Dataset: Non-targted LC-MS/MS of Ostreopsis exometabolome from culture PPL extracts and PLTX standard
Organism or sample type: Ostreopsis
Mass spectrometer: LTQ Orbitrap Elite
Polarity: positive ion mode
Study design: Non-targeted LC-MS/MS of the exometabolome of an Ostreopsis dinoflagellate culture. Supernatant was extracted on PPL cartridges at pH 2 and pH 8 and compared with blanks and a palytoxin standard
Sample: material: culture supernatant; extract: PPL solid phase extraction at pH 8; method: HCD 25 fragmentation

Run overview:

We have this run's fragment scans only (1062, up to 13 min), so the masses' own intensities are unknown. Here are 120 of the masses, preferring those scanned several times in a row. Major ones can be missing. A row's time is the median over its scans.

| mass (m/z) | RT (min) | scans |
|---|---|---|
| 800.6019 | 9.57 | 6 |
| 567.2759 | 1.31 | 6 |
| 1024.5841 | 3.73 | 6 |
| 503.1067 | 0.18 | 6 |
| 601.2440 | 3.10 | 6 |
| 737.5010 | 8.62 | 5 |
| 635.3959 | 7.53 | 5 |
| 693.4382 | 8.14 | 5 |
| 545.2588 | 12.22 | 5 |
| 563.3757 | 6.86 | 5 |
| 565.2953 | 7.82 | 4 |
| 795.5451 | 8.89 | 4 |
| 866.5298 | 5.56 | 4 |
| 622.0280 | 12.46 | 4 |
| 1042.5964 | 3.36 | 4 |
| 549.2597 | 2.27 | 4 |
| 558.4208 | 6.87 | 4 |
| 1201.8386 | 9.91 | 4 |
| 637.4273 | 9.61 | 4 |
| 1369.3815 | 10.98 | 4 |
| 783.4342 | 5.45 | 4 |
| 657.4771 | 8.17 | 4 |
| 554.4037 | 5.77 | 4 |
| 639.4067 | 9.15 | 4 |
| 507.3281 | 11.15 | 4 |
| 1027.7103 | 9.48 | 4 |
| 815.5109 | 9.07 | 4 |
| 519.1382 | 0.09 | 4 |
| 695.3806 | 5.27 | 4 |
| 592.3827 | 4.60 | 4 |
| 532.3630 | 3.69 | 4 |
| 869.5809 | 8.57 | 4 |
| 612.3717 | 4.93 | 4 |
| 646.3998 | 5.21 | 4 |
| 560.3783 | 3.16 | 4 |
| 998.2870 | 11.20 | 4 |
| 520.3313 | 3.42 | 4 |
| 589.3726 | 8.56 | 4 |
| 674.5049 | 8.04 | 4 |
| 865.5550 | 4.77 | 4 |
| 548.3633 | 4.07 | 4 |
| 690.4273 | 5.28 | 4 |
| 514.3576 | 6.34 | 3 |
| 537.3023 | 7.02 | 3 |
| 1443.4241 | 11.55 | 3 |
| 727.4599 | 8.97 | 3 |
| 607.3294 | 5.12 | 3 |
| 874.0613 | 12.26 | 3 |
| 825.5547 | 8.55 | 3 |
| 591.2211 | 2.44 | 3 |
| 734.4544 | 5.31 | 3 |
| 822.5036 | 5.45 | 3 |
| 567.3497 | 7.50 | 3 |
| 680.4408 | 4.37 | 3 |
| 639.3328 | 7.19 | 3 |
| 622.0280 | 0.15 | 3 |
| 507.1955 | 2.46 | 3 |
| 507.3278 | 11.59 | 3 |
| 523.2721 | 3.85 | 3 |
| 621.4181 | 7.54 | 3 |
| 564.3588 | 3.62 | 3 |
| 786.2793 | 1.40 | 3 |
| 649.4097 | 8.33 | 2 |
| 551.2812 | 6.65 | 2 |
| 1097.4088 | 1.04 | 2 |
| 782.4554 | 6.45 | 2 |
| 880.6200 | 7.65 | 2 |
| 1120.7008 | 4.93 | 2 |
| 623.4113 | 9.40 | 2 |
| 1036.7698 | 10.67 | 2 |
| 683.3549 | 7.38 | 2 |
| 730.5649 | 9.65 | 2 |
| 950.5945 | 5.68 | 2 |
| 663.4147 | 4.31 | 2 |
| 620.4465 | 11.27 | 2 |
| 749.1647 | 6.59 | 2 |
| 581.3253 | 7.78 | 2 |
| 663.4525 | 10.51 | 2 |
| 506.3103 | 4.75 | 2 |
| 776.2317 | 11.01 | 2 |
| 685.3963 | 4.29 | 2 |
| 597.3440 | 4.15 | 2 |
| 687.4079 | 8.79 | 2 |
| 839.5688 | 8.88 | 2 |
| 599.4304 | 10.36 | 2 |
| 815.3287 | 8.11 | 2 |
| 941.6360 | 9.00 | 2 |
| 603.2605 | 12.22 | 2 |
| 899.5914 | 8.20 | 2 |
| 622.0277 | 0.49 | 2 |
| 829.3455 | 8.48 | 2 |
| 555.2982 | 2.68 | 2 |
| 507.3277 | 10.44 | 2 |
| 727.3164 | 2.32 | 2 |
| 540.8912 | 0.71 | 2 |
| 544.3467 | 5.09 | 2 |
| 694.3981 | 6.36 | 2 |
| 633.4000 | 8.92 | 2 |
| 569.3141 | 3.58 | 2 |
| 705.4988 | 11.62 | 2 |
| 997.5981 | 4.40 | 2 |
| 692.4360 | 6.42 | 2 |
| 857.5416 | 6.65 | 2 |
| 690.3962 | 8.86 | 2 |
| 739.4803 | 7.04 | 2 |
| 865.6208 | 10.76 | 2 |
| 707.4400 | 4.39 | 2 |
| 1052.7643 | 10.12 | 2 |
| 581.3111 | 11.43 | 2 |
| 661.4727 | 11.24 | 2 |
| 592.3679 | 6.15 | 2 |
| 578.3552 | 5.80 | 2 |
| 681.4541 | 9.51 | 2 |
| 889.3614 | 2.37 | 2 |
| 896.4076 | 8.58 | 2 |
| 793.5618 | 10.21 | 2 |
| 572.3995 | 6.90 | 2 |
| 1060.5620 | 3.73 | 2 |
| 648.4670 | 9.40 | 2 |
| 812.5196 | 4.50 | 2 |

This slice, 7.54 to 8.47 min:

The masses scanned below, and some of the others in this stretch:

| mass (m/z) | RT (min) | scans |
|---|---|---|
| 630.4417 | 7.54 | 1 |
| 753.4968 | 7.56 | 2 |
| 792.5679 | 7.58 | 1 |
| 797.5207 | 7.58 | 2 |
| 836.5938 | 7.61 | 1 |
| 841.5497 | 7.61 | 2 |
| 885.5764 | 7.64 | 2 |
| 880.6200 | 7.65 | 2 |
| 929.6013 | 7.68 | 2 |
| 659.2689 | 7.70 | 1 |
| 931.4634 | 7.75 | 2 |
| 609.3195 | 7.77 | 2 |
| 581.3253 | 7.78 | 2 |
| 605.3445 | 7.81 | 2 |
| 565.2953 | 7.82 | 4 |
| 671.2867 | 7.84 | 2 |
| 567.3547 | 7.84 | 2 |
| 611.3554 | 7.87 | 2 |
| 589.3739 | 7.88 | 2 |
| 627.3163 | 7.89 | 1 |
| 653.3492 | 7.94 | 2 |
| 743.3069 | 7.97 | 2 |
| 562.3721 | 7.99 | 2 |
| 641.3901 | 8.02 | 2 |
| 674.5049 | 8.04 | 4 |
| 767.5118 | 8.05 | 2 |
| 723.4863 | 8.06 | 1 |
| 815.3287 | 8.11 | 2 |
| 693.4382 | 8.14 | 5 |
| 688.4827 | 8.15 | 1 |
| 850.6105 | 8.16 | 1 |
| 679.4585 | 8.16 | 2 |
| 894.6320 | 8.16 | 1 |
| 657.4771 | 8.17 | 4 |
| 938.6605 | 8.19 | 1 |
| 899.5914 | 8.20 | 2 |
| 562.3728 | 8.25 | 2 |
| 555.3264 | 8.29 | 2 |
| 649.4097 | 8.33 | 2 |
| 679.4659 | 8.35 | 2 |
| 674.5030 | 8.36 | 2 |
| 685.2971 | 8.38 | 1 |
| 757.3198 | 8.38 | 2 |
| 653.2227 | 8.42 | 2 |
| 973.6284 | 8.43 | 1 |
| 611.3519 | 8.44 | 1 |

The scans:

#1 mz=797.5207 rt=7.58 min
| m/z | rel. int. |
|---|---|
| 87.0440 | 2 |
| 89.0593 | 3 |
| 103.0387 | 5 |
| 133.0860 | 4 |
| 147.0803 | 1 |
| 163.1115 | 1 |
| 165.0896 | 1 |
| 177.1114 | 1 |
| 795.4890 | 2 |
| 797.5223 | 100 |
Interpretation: Fragments with one fitting formula: 163.1115 C11H15O+, 103.0387 C4H7O3+, 89.0593 C4H9O2+, 87.0440 C4H7O2+. Possible markers: 89.0593 (polyethylene glycol unit).

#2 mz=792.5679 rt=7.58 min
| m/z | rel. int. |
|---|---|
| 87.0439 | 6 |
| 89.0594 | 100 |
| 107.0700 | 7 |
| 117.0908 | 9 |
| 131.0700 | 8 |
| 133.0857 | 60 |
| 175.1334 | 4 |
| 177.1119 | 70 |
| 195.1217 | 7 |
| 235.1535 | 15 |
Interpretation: Fragments with one fitting formula: 131.0700 C6H11O3+, 117.0908 C6H13O2+, 107.0700 C4H11O3+, 89.0594 C4H9O2+, 87.0439 C4H7O2+. Possible markers: 89.0594 (polyethylene glycol unit).

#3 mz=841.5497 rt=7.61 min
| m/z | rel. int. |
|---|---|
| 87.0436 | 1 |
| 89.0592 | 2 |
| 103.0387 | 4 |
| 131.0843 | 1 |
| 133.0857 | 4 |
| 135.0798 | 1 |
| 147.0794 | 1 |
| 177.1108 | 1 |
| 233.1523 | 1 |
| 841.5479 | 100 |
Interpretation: C40H82NaO16+; most likely C40H82O16 as [M+Na]+. No structure assigned. (p = 0.87). Class: Organooxygen compounds. Another ion of the same compound would help confirm this.
Annotated peaks:
  87.0436: C4H7O2+
  89.0592: C4H9O2+
  103.0387: C4H7O3+
  135.0798: C9H11O+
  147.0794: C10H11O+
  233.1523: C15H21O2+
  841.5479: precursor

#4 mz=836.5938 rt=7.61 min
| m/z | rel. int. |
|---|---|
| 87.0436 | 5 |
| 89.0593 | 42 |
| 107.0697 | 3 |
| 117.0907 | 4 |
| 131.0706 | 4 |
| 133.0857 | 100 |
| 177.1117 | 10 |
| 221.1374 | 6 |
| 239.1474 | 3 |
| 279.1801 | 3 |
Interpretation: Elutes with scan 3, and the two masses fit one molecule, C40H82O16, as [M+Na]+ there and [M+NH4]+ here. The ion is then C40H86NO16+.
Annotated peaks:
  87.0436: C4H7O2+
  89.0593: C4H9O2+
  117.0907: C6H13O2+
  177.1117: C8H17O4+
  221.1374: C10H21O5+

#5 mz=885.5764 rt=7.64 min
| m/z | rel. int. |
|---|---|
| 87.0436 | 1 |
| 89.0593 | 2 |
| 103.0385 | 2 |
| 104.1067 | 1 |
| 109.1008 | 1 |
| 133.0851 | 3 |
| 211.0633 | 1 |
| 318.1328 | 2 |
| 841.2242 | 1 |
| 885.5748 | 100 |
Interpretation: The ion is C42H86NaO17+. Another ion of the same compound would help confirm this.

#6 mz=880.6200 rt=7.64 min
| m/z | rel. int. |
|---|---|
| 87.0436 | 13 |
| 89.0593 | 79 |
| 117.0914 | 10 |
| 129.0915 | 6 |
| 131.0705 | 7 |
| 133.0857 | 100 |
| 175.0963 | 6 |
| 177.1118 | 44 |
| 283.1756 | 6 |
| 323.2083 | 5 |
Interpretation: C42H90NO17+; most likely C42H86O17 as [M+NH4]+. No structure assigned. (p = 0.90).
Annotated peaks:
  87.0436: C4H7O2+
  89.0593: C4H9O2+
  117.0914: C6H13O2+
  129.0915: C7H13O2+
  131.0705: C6H11O3+
  175.0963: C8H15O4+
  177.1118: C8H17O4+
  283.1756: C12H27O7+

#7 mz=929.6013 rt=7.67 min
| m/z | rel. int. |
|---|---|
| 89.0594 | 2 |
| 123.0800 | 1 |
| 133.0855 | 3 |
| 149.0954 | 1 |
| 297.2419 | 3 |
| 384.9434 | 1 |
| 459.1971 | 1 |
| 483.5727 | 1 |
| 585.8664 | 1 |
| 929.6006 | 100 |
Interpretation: [M+Na]+ of C44H90O18; a weak lead is CCCCCCCCCCOCCOCCOCCOCCOCCOCCOCCOCCOCCOCCOCCOCCOCCOCCOCCOCCOCCO or something close to it. Another ion of the same compound would help confirm this. (p = 0.51).
Annotated peaks:
  89.0594: C4H9O2+
  123.0800: C8H11O+
  149.0954: C10H13O+
  297.2419: C18H33O3+
  929.6006: precursor

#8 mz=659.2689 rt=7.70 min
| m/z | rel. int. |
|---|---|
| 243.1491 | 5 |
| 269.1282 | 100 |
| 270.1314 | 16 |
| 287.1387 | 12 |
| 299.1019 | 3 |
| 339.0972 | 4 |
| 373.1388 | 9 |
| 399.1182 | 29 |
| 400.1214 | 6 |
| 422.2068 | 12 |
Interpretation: C35H39N4O9+; most likely C35H38N4O9 as [M+H]+. No structure assigned. (p = 0.84).
Annotated peaks:
  243.1491: C15H19N2O+
  269.1282: C16H17N2O2+
  287.1387: C16H19N2O3+
  373.1388: C19H21N2O6+
  399.1182: C20H19N2O7+
  422.2068: C24H28N3O4+

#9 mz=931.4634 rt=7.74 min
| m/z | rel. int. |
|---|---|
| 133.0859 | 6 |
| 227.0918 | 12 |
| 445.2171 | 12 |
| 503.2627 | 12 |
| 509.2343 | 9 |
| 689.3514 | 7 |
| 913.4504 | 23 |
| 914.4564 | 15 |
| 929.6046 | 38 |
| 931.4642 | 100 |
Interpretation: Neutral losses: H2O to 913.4504.

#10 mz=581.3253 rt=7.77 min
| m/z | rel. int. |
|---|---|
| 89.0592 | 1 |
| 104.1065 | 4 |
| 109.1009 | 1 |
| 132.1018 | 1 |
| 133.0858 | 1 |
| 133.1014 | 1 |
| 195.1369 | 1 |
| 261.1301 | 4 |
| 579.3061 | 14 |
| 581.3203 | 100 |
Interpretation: Fragments with one fitting formula: 132.1018 C6H14NO2+, 109.1009 C8H13+, 104.1065 C5H14NO+, 89.0592 C4H9O2+. Possible markers: 104.1065 (choline).

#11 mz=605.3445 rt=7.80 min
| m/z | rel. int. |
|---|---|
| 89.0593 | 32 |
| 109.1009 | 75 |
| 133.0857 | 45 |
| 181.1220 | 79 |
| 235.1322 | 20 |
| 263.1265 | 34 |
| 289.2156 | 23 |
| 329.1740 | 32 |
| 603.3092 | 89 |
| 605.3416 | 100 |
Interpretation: Fragments with one fitting formula: 109.1009 C8H13+, 89.0593 C4H9O2+. Possible markers: 89.0593 (polyethylene glycol unit).

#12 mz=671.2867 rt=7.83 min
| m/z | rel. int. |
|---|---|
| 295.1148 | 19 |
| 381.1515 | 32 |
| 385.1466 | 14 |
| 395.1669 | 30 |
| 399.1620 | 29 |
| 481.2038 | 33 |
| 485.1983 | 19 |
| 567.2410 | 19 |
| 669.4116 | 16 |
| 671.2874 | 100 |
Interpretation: C30H48NaO15+; most likely C30H48O15 as [M+Na]+. No structure assigned. (p = 0.92).
Annotated peaks:
  295.1148: C13H20NaO6+
  381.1515: C17H26NaO8+
  385.1466: C16H26NaO9+
  395.1669: C18H28NaO8+
  399.1620: C17H28NaO9+
  485.1983: C21H34NaO11+
  671.2874: precursor

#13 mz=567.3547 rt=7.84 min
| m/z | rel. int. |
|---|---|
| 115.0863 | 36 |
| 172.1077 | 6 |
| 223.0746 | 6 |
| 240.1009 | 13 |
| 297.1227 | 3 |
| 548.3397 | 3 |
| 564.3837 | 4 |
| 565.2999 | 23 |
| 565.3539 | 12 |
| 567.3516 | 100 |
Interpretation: Fragments with one fitting formula: 172.1077 C7H14N3O2+, 115.0863 C5H11N2O+.

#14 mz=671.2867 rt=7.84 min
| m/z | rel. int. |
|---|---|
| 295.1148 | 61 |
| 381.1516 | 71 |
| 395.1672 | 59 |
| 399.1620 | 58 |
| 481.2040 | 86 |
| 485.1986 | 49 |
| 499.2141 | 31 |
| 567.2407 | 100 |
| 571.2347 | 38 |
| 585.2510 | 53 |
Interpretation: C30H48NaO15+; most likely C30H48O15 as [M+Na]+. No structure assigned. (p = 0.91). Class: Carboxylic acids and derivatives.
Annotated peaks:
  295.1148: C13H20NaO6+
  381.1516: C17H26NaO8+
  395.1672: C18H28NaO8+
  399.1620: C17H28NaO9+

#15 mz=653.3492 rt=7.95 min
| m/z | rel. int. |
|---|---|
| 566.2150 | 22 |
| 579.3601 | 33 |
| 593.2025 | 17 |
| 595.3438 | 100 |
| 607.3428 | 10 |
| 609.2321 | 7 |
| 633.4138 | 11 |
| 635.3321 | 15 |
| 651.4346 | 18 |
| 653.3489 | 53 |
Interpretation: Ion formula probably C32H54NaO12+. Another ion of the same compound would help confirm this.

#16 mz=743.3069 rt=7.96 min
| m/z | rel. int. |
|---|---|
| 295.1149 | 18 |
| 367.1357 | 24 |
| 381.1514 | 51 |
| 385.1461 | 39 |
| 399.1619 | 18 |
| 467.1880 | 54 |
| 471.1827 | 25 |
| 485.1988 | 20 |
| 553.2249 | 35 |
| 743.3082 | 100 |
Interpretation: C33H52NaO17+; most likely C33H52O17 as [M+Na]+. No structure assigned. (p = 0.80).
Ranked candidates for C33H52O17 [M+Na]+:
  16% COC(=O)CC(C)OC(=O)CC(C)OC(=O)CC(C)OC(=O)CC(C)OC(=O)CC(C)OC(=O)CC(C)OC(=O)CC(C)OC(=O)CC(C)O (in silico)
  84% other
Annotated peaks:
  295.1149: C13H20NaO6+
  367.1357: C16H24NaO8+
  381.1514: C17H26NaO8+
  385.1461: C16H26NaO9+
  399.1619: C17H28NaO9+
  471.1827: C20H32NaO11+
  743.3082: precursor

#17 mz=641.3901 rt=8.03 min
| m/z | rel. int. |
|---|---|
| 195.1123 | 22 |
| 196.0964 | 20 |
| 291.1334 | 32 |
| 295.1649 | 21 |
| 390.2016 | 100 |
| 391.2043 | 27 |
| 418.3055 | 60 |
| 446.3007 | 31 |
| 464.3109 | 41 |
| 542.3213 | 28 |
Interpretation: [M+H]+ of C35H52N4O7; a weak lead is CCCCCCC=CCC(=O)NC(C(=O)NC1C=CC(=O)NC(C(C)C)C(=O)N(C)C(Cc2ccc(O)cc2)C(=O)OC1)C(C)C or something close to it. (p = 0.52). Class: Peptidomimetics.
Ranked candidates for C35H52N4O7 [M+H]+:
  40% CCCCCCC=CCC(=O)NC(C(=O)NC1C=CC(=O)NC(C(C)C)C(=O)N(C)C(Cc2ccc(O)cc2)C(=O)OC1)C(C)C
  60% other
Annotated peaks:
  195.1123: C10H15N2O2+
  196.0964: C10H14NO3+
  291.1334: C15H19N2O4+
  295.1649: C15H23N2O4+
  390.2016: C20H28N3O5+
  418.3055: C24H40N3O3+
  446.3007: C25H40N3O4+
  464.3109: C25H42N3O5+
  542.3213: C30H44N3O6+ (loss of C5H9NO)

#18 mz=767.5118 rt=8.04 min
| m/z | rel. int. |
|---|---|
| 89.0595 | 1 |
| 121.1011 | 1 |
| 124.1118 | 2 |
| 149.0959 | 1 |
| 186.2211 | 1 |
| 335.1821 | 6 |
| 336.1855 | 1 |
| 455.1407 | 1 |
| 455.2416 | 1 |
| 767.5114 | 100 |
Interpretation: Fragments with one fitting formula: 149.0959 C10H13O+, 124.1118 C8H14N+, 121.1011 C9H13+, 89.0595 C4H9O2+. Possible markers: 89.0595 (polyethylene glycol unit).

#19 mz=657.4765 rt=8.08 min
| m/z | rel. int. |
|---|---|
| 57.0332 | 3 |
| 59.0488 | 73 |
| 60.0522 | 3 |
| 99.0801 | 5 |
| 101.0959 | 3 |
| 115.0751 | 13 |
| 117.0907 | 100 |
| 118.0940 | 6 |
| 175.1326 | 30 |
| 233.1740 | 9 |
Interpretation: PPG (11), CC(O)COC(C)COC(C)COC(C)COC(C)COC(C)COC(C)COC(C)COC(C)COC(C)COC(C)CO; C33H68O12, [M+H]+. No standard was run. (p = 0.91). Class: Organooxygen compounds.
Ranked candidates for C33H68O12 [M+H]+:
  91% PPG (11), CC(O)COC(C)COC(C)COC(C)COC(C)COC(C)COC(C)COC(C)COC(C)COC(C)COC(C)CO
  9% other
Annotated peaks:
  59.0488: C3H7O+
  99.0801: C6H11O+
  115.0751: C6H11O2+
  117.0907: C6H13O2+
  175.1326: C9H19O3+
  233.1740: C12H25O4+

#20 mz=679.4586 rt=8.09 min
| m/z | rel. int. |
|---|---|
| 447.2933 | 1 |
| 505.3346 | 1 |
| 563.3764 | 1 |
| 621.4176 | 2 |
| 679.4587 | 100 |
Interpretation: Comes out with scan 19, and the two masses fit one molecule, C33H68O12, as [M+H]+ there and [M+Na]+ here. Likely PPG (11), CC(O)COC(C)COC(C)COC(C)COC(C)COC(C)COC(C)COC(C)COC(C)COC(C)COC(C)CO (C33H68O12, [M+Na]+). (p = 0.86). Class: Organooxygen compounds. Another ion of the same compound would help confirm this.
Annotated peaks:
  447.2933: C21H44NaO8+
  505.3346: C24H50NaO9+
  563.3764: C27H56NaO10+
  679.4587: precursor

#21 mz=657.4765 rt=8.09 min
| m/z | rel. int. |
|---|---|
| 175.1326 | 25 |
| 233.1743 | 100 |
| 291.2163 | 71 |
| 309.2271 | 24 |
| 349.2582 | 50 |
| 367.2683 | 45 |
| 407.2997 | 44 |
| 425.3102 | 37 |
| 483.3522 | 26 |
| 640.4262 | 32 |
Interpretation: Likely PPG (11), CC(O)COC(C)COC(C)COC(C)COC(C)COC(C)COC(C)COC(C)COC(C)COC(C)COC(C)CO (C33H68O12, [M+H]+). (p = 0.86). Class: Organooxygen compounds. A better scan would help confirm this.
Ranked candidates for C33H68O12 [M+H]+:
  86% PPG (11), CC(O)COC(C)COC(C)COC(C)COC(C)COC(C)COC(C)COC(C)COC(C)COC(C)COC(C)CO
  14% other
Annotated peaks:
  175.1326: C9H19O3+
  233.1743: C12H25O4+
  291.2163: C15H31O5+
  309.2271: C15H33O6+
  349.2582: C18H37O6+
  367.2683: C18H39O7+
  407.2997: C21H43O7+
  425.3102: C21H45O8+
  483.3522: C24H51O9+

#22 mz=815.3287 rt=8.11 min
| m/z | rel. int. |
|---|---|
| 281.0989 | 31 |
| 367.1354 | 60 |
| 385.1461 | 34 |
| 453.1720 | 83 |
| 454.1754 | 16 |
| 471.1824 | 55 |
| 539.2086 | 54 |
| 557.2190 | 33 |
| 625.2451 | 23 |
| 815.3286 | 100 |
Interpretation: Likely CC(O)CC(=O)OC(C)CC(=O)OC(C)CC(=O)OC(C)CC(=O)OC(C)CC(=O)OC(C)CC(=O)OC(C)CC(=O)OC(C)CC(=O)OC(C)CC(=O)O (C36H56O19, [M+Na]+). (p = 0.76).
Ranked candidates for C36H56O19 [M+Na]+:
  76% CC(O)CC(=O)OC(C)CC(=O)OC(C)CC(=O)OC(C)CC(=O)OC(C)CC(=O)OC(C)CC(=O)OC(C)CC(=O)OC(C)CC(=O)OC(C)CC(=O)O
  24% other
Annotated peaks:
  281.0989: C12H18NaO6+
  367.1354: C16H24NaO8+
  385.1461: C16H26NaO9+
  453.1720: C20H30NaO10+
  471.1824: C20H32NaO11+
  815.3286: precursor

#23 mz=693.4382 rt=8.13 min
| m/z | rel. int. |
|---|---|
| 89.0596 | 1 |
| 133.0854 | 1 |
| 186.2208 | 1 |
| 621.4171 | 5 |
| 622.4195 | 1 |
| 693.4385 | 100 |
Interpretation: C33H66NaO13+; most likely C33H66O13 as [M+Na]+. No structure assigned. Another ion of the same compound would help confirm this. (p = 0.77).
Annotated peaks:
  89.0596: C4H9O2+
  693.4385: precursor

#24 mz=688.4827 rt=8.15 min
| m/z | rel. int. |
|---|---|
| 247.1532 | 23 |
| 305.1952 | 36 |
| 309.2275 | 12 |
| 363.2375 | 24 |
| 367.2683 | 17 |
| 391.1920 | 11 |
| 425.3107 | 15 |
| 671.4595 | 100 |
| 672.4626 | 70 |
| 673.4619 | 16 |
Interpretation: Elutes with scan 23, and together they fit one molecule, C33H66O13, as [M+Na]+ there and [M+NH4]+ here. That would make the ion C33H70NO13+.
Ranked candidates for C33H66O13 [M+NH4]+:
  10% CC(O)COC(C)COC(C)COC(C)COC(C)COC(C)COC(C)COC(C)COC(C)COC(C)COC(C)C(=O)O (in silico)
  5% CC(O)COC(C)COC(C)COC(C)COC(C)COC(C)COC(C)COC(C)COC(C)COC(C)COCCC(=O)O
  85% other
Annotated peaks:
  247.1532: C12H23O5+
  305.1952: C15H29O6+
  309.2275: C15H33O6+
  363.2375: C18H35O7+
  367.2683: C18H39O7+
  425.3107: C21H45O8+
  671.4595: C33H67O13+ (loss of NH3)

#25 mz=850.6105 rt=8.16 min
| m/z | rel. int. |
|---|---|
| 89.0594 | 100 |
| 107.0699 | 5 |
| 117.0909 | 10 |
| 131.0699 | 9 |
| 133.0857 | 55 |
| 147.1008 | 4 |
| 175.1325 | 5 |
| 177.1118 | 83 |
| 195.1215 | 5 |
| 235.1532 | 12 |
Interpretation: Ion formula probably C41H88NO16+. (p = 0.66).
Ranked candidates for C41H84O16 [M+NH4]+:
  48% CCCCCCCCCCCOCCOCCOCCOCCOCCOCCOCCOCCOCCOCCOCCOCCOCCOCCOCCO
  52% other
Annotated peaks:
  89.0594: C4H9O2+
  107.0699: C4H11O3+
  117.0909: C6H13O2+
  131.0699: C6H11O3+
  147.1008: C7H15O3+
  175.1325: C9H19O3+
  177.1118: C8H17O4+
  195.1215: C8H19O5+
  235.1532: C11H23O5+

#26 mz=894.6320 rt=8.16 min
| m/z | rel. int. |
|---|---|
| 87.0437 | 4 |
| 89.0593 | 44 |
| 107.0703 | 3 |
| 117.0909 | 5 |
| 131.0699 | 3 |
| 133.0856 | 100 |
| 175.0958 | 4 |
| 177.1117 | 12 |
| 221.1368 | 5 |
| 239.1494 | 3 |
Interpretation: [M+NH4]+ of C43H88O17; a weak lead is CCCCCCCCCCCOCCOCCOCCOCCOCCOCCOCCOCCOCCOCCOCCOCCOCCOCCOCCOCCO or something close to it. (p = 0.67). Class: Organooxygen compounds.
Annotated peaks:
  89.0593: C4H9O2+
  117.0909: C6H13O2+
  177.1117: C8H17O4+
  221.1368: C10H21O5+

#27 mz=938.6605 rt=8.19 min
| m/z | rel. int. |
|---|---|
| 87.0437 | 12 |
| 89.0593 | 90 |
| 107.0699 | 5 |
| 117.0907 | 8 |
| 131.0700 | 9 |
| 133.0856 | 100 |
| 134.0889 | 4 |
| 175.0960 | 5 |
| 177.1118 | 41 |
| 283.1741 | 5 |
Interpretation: [M+NH4]+ of C45H92O18; a weak lead is CCCCCCCCCCCOCCOCCOCCOCCOCCOCCOCCOCCOCCOCCOCCOCCOCCOCCOCCOCCOCCO or something close to it. (p = 0.50). Class: Organooxygen compounds.
Annotated peaks:
  87.0437: C4H7O2+
  89.0593: C4H9O2+
  107.0699: C4H11O3+
  117.0907: C6H13O2+
  131.0700: C6H11O3+
  175.0960: C8H15O4+
  177.1118: C8H17O4+
  283.1741: C12H27O7+

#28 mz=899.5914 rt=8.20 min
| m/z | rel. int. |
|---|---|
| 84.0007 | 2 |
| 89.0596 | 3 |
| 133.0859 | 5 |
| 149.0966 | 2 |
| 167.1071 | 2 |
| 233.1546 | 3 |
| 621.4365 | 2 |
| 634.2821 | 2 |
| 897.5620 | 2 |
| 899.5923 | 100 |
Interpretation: The ion is C43H88NaO17+. Another ion of the same compound would help confirm this.

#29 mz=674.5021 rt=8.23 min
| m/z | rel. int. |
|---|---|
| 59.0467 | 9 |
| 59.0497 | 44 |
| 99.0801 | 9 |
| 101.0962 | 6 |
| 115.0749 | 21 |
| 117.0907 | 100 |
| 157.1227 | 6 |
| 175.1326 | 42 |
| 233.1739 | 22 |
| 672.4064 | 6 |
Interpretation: Likely PPG (11), CC(O)COC(C)COC(C)COC(C)COC(C)COC(C)COC(C)COC(C)COC(C)COC(C)COC(C)CO (C33H68O12, [M+NH4]+). (p = 0.86). Class: Organooxygen compounds.
Ranked candidates for C33H68O12 [M+NH4]+:
  86% PPG (11), CC(O)COC(C)COC(C)COC(C)COC(C)COC(C)COC(C)COC(C)COC(C)COC(C)COC(C)CO
  14% other
Annotated peaks:
  59.0497: C3H7O+
  99.0801: C6H11O+
  101.0962: C6H13O+
  115.0749: C6H11O2+
  117.0907: C6H13O2+
  157.1227: C9H17O2+
  175.1326: C9H19O3+
  233.1739: C12H25O4+

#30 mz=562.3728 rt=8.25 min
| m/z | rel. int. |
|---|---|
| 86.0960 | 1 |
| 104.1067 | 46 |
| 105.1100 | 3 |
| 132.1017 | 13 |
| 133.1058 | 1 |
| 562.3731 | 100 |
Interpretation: [M+H]+ of C32H51NO7; a weak lead is LDGCC 22:6, CCC=CCC=CCC=CCC=CCC=CCC=CCCC(=O)OCC(O)COC(OCC[N+](C)(C)C)C(=O)[O-] or something close to it. (p = 0.66).
Annotated peaks:
  104.1067: C5H14NO+
  132.1017: C6H14NO2+
  562.3731: precursor

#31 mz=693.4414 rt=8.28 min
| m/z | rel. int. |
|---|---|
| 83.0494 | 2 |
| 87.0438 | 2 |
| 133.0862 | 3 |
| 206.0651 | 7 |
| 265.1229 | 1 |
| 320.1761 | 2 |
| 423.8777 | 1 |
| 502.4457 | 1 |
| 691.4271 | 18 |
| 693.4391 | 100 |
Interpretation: Ion formula probably C33H66NaO13+. Another ion of the same compound would help confirm this.

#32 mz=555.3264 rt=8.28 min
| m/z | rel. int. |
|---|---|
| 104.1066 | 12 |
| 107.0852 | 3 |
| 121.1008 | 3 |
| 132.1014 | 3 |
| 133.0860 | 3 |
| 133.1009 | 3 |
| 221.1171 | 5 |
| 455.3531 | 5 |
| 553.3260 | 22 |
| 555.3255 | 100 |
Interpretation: Fragments with one fitting formula: 121.1008 C9H13+, 107.0852 C8H11+, 104.1066 C5H14NO+. Possible markers: 104.1066 (choline).

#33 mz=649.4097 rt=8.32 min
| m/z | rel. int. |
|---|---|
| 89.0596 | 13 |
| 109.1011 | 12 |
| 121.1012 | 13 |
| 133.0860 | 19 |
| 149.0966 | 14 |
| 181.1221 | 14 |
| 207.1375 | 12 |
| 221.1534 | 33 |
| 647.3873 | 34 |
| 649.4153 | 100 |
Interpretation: Fragments with one fitting formula: 149.0966 C10H13O+, 121.1012 C9H13+, 109.1011 C8H13+, 89.0596 C4H9O2+. Possible markers: 89.0596 (polyethylene glycol unit).

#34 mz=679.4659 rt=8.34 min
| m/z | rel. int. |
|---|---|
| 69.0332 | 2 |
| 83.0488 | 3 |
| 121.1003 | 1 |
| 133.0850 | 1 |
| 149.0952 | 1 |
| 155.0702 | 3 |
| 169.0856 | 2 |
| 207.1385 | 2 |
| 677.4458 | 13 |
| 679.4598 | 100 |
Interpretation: Fragments with one fitting formula: 155.0702 C8H11O3+, 121.1003 C9H13+.

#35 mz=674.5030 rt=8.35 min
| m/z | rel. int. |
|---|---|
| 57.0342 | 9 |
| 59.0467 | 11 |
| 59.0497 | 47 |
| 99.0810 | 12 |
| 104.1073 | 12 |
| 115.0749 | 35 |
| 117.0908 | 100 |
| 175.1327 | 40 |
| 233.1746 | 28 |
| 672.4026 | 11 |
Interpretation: Tentatively PPG (11), CC(O)COC(C)COC(C)COC(C)COC(C)COC(C)COC(C)COC(C)COC(C)COC(C)COC(C)CO (C33H68O12, [M+NH4]+). (p = 0.68). Class: Organooxygen compounds.
Ranked candidates for C33H68O12 [M+NH4]+:
  68% PPG (11), CC(O)COC(C)COC(C)COC(C)COC(C)COC(C)COC(C)COC(C)COC(C)COC(C)COC(C)CO
  32% other
Annotated peaks:
  57.0342: C3H5O+
  59.0497: C3H7O+
  99.0810: C6H11O+
  115.0749: C6H11O2+
  117.0908: C6H13O2+
  175.1327: C9H19O3+
  233.1746: C12H25O4+

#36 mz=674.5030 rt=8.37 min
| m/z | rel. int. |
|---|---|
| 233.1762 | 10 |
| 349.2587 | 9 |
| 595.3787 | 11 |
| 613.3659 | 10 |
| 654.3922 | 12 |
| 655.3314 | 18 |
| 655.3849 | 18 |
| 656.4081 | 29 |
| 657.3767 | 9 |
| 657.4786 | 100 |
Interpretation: Tentatively PPG (11), CC(O)COC(C)COC(C)COC(C)COC(C)COC(C)COC(C)COC(C)COC(C)COC(C)COC(C)CO (C33H68O12, [M+NH4]+). (p = 0.66). Class: Organooxygen compounds. A better scan would help confirm this.
Ranked candidates for C33H68O12 [M+NH4]+:
  66% PPG (11), CC(O)COC(C)COC(C)COC(C)COC(C)COC(C)COC(C)COC(C)COC(C)COC(C)COC(C)CO
  34% other
Annotated peaks:
  233.1762: C15H23NO+•
  349.2587: C18H37O6+
  657.4786: C33H69O12+ (loss of NH3)

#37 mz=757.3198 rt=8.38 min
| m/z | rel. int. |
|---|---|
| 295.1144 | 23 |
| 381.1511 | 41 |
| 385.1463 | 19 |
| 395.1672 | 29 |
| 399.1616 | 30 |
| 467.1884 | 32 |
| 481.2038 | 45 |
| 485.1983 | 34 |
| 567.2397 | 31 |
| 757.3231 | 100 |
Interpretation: Unknown.

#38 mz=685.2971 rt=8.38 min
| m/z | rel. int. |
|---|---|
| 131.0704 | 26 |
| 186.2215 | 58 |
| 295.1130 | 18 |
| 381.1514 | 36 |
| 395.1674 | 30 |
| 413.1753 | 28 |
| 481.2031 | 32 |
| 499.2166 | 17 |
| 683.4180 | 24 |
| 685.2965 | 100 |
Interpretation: Fragments with one fitting formula: 131.0704 C6H11O3+.

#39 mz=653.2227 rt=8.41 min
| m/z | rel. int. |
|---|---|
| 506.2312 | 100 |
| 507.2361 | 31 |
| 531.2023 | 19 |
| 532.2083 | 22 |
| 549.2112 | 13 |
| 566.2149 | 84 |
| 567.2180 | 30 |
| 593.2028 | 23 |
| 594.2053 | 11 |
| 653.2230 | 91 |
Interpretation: Neutral losses: C2H4O2 to 593.2028.

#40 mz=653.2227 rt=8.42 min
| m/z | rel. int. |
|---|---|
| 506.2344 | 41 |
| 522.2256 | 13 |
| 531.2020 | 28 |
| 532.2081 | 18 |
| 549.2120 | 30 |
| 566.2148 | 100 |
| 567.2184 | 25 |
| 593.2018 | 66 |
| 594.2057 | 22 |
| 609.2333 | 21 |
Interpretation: Neutral losses: CO2 to 609.2333, C2H4O2 to 593.2018.

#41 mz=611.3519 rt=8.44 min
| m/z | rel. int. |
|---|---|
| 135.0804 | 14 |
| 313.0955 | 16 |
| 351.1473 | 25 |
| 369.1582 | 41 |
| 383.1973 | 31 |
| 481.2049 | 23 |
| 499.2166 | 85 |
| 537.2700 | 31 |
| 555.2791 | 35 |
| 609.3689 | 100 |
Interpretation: Ion formula probably C34H52NaO8+. Another ion of the same compound would help confirm this. Some main peaks are unassigned, so the spectrum may be mixed.

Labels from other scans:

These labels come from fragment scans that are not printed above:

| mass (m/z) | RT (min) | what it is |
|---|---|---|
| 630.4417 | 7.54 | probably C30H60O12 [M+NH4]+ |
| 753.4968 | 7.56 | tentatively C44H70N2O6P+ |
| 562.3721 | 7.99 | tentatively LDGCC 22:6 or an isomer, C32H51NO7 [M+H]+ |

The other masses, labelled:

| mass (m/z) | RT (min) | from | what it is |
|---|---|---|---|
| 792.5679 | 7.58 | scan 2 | unknown |
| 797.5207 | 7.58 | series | probably a PEG-type polymer or detergent, in a series with steps of C2H4O |
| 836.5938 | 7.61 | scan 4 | probably C40H82O16 [M+NH4]+ |
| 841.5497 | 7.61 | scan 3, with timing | probably [M+Na]+ of the molecule that gives 836.5938 (C40H82O16) |
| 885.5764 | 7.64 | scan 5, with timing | probably [M+Na]+ of the molecule that gives 880.6200 (C42H86O17) |
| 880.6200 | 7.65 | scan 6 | probably C42H86O17 [M+NH4]+ |
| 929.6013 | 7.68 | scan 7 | tentatively CCCCCCCCCCOCCOCCOCCOCCOCCOCCOCCOCCOCCOCCOCCOCCOCCOCCOCCOCCOCCO or an isomer, C44H90O18 [M+Na]+, usually a lab contaminant |
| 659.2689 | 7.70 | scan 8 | probably C35H38N4O9 [M+H]+ |
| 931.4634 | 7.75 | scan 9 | unknown |
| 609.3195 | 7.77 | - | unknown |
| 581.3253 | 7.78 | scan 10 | unknown |
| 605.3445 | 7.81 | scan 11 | unknown |
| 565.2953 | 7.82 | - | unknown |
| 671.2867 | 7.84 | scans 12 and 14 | probably C30H48O15 [M+Na]+ |
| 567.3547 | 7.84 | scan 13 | unknown |
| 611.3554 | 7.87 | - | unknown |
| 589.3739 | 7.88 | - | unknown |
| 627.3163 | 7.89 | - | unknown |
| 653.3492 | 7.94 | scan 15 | tentatively C32H54NaO12+ |
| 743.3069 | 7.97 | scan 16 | probably C33H52O17 [M+Na]+ |
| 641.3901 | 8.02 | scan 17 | tentatively CCCCCCC=CCC(=O)NC(C(=O)NC1C=CC(=O)NC(C(C)C)C(=O)N(C)C(Cc2ccc(O)cc2)C(=O)OC1)C(C)C or an isomer, C35H52N4O7 [M+H]+ |
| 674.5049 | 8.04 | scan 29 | likely PPG (11), C33H68O12 [M+NH4]+, usually a lab contaminant |
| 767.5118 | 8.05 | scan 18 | unknown |
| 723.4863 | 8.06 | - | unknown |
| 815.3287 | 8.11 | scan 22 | likely CC(O)CC(=O)OC(C)CC(=O)OC(C)CC(=O)OC(C)CC(=O)OC(C)CC(=O)OC(C)CC(=O)OC(C)CC(=O)OC(C)CC(=O)OC(C)CC(=O)O, C36H56O19 [M+Na]+, usually a lab contaminant |
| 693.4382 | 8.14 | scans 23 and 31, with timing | probably [M+Na]+ of the molecule that gives 688.4827 (C33H66O13) |
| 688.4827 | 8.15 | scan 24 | probably C33H66O13 [M+NH4]+ |
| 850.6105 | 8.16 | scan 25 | tentatively C41H88NO16+ |
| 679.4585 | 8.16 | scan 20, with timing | probably [M+Na]+ of the molecule that gives 657.4771 (PPG (11)), usually a lab contaminant |
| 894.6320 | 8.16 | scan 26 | tentatively CCCCCCCCCCCOCCOCCOCCOCCOCCOCCOCCOCCOCCOCCOCCOCCOCCOCCOCCOCCO or an isomer, C43H88O17 [M+NH4]+, usually a lab contaminant |
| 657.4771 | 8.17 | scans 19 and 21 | PPG (11), C33H68O12 [M+H]+, usually a lab contaminant |
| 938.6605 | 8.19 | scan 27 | tentatively CCCCCCCCCCCOCCOCCOCCOCCOCCOCCOCCOCCOCCOCCOCCOCCOCCOCCOCCOCCOCCO or an isomer, C45H92O18 [M+NH4]+, usually a lab contaminant |
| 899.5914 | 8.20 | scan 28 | probably C43H88NaO17+ |
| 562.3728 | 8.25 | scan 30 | tentatively LDGCC 22:6 or an isomer, C32H51NO7 [M+H]+ |
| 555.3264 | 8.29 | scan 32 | unknown |
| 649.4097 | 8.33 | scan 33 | unknown |
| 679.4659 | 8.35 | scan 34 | unknown |
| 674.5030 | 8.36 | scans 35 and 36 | tentatively PPG (11), C33H68O12 [M+NH4]+, usually a lab contaminant |
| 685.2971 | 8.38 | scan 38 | unknown |
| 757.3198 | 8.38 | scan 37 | unknown |
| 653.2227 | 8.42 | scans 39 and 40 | unknown |
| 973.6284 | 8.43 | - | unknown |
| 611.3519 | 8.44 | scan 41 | tentatively C34H52NaO8+ (the spectrum may be mixed) |

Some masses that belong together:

- At 7.61 min, 2 masses probably come from one molecule, C40H82O16: 836.5938 [M+NH4]+ and 841.5497 [M+Na]+.
- At 7.65 min, 2 masses probably come from one molecule, C42H86O17: 880.6200 [M+NH4]+ and 885.5764 [M+Na]+.
- At 8.15 min, 2 masses probably come from one molecule, C33H66O13: 688.4827 [M+NH4]+ and 693.4382 [M+Na]+.
- At 8.17 min, 2 masses probably come from one molecule, PPG (11) (C33H68O12), usually a lab contaminant: 657.4771 [M+H]+ and 679.4585 [M+Na]+.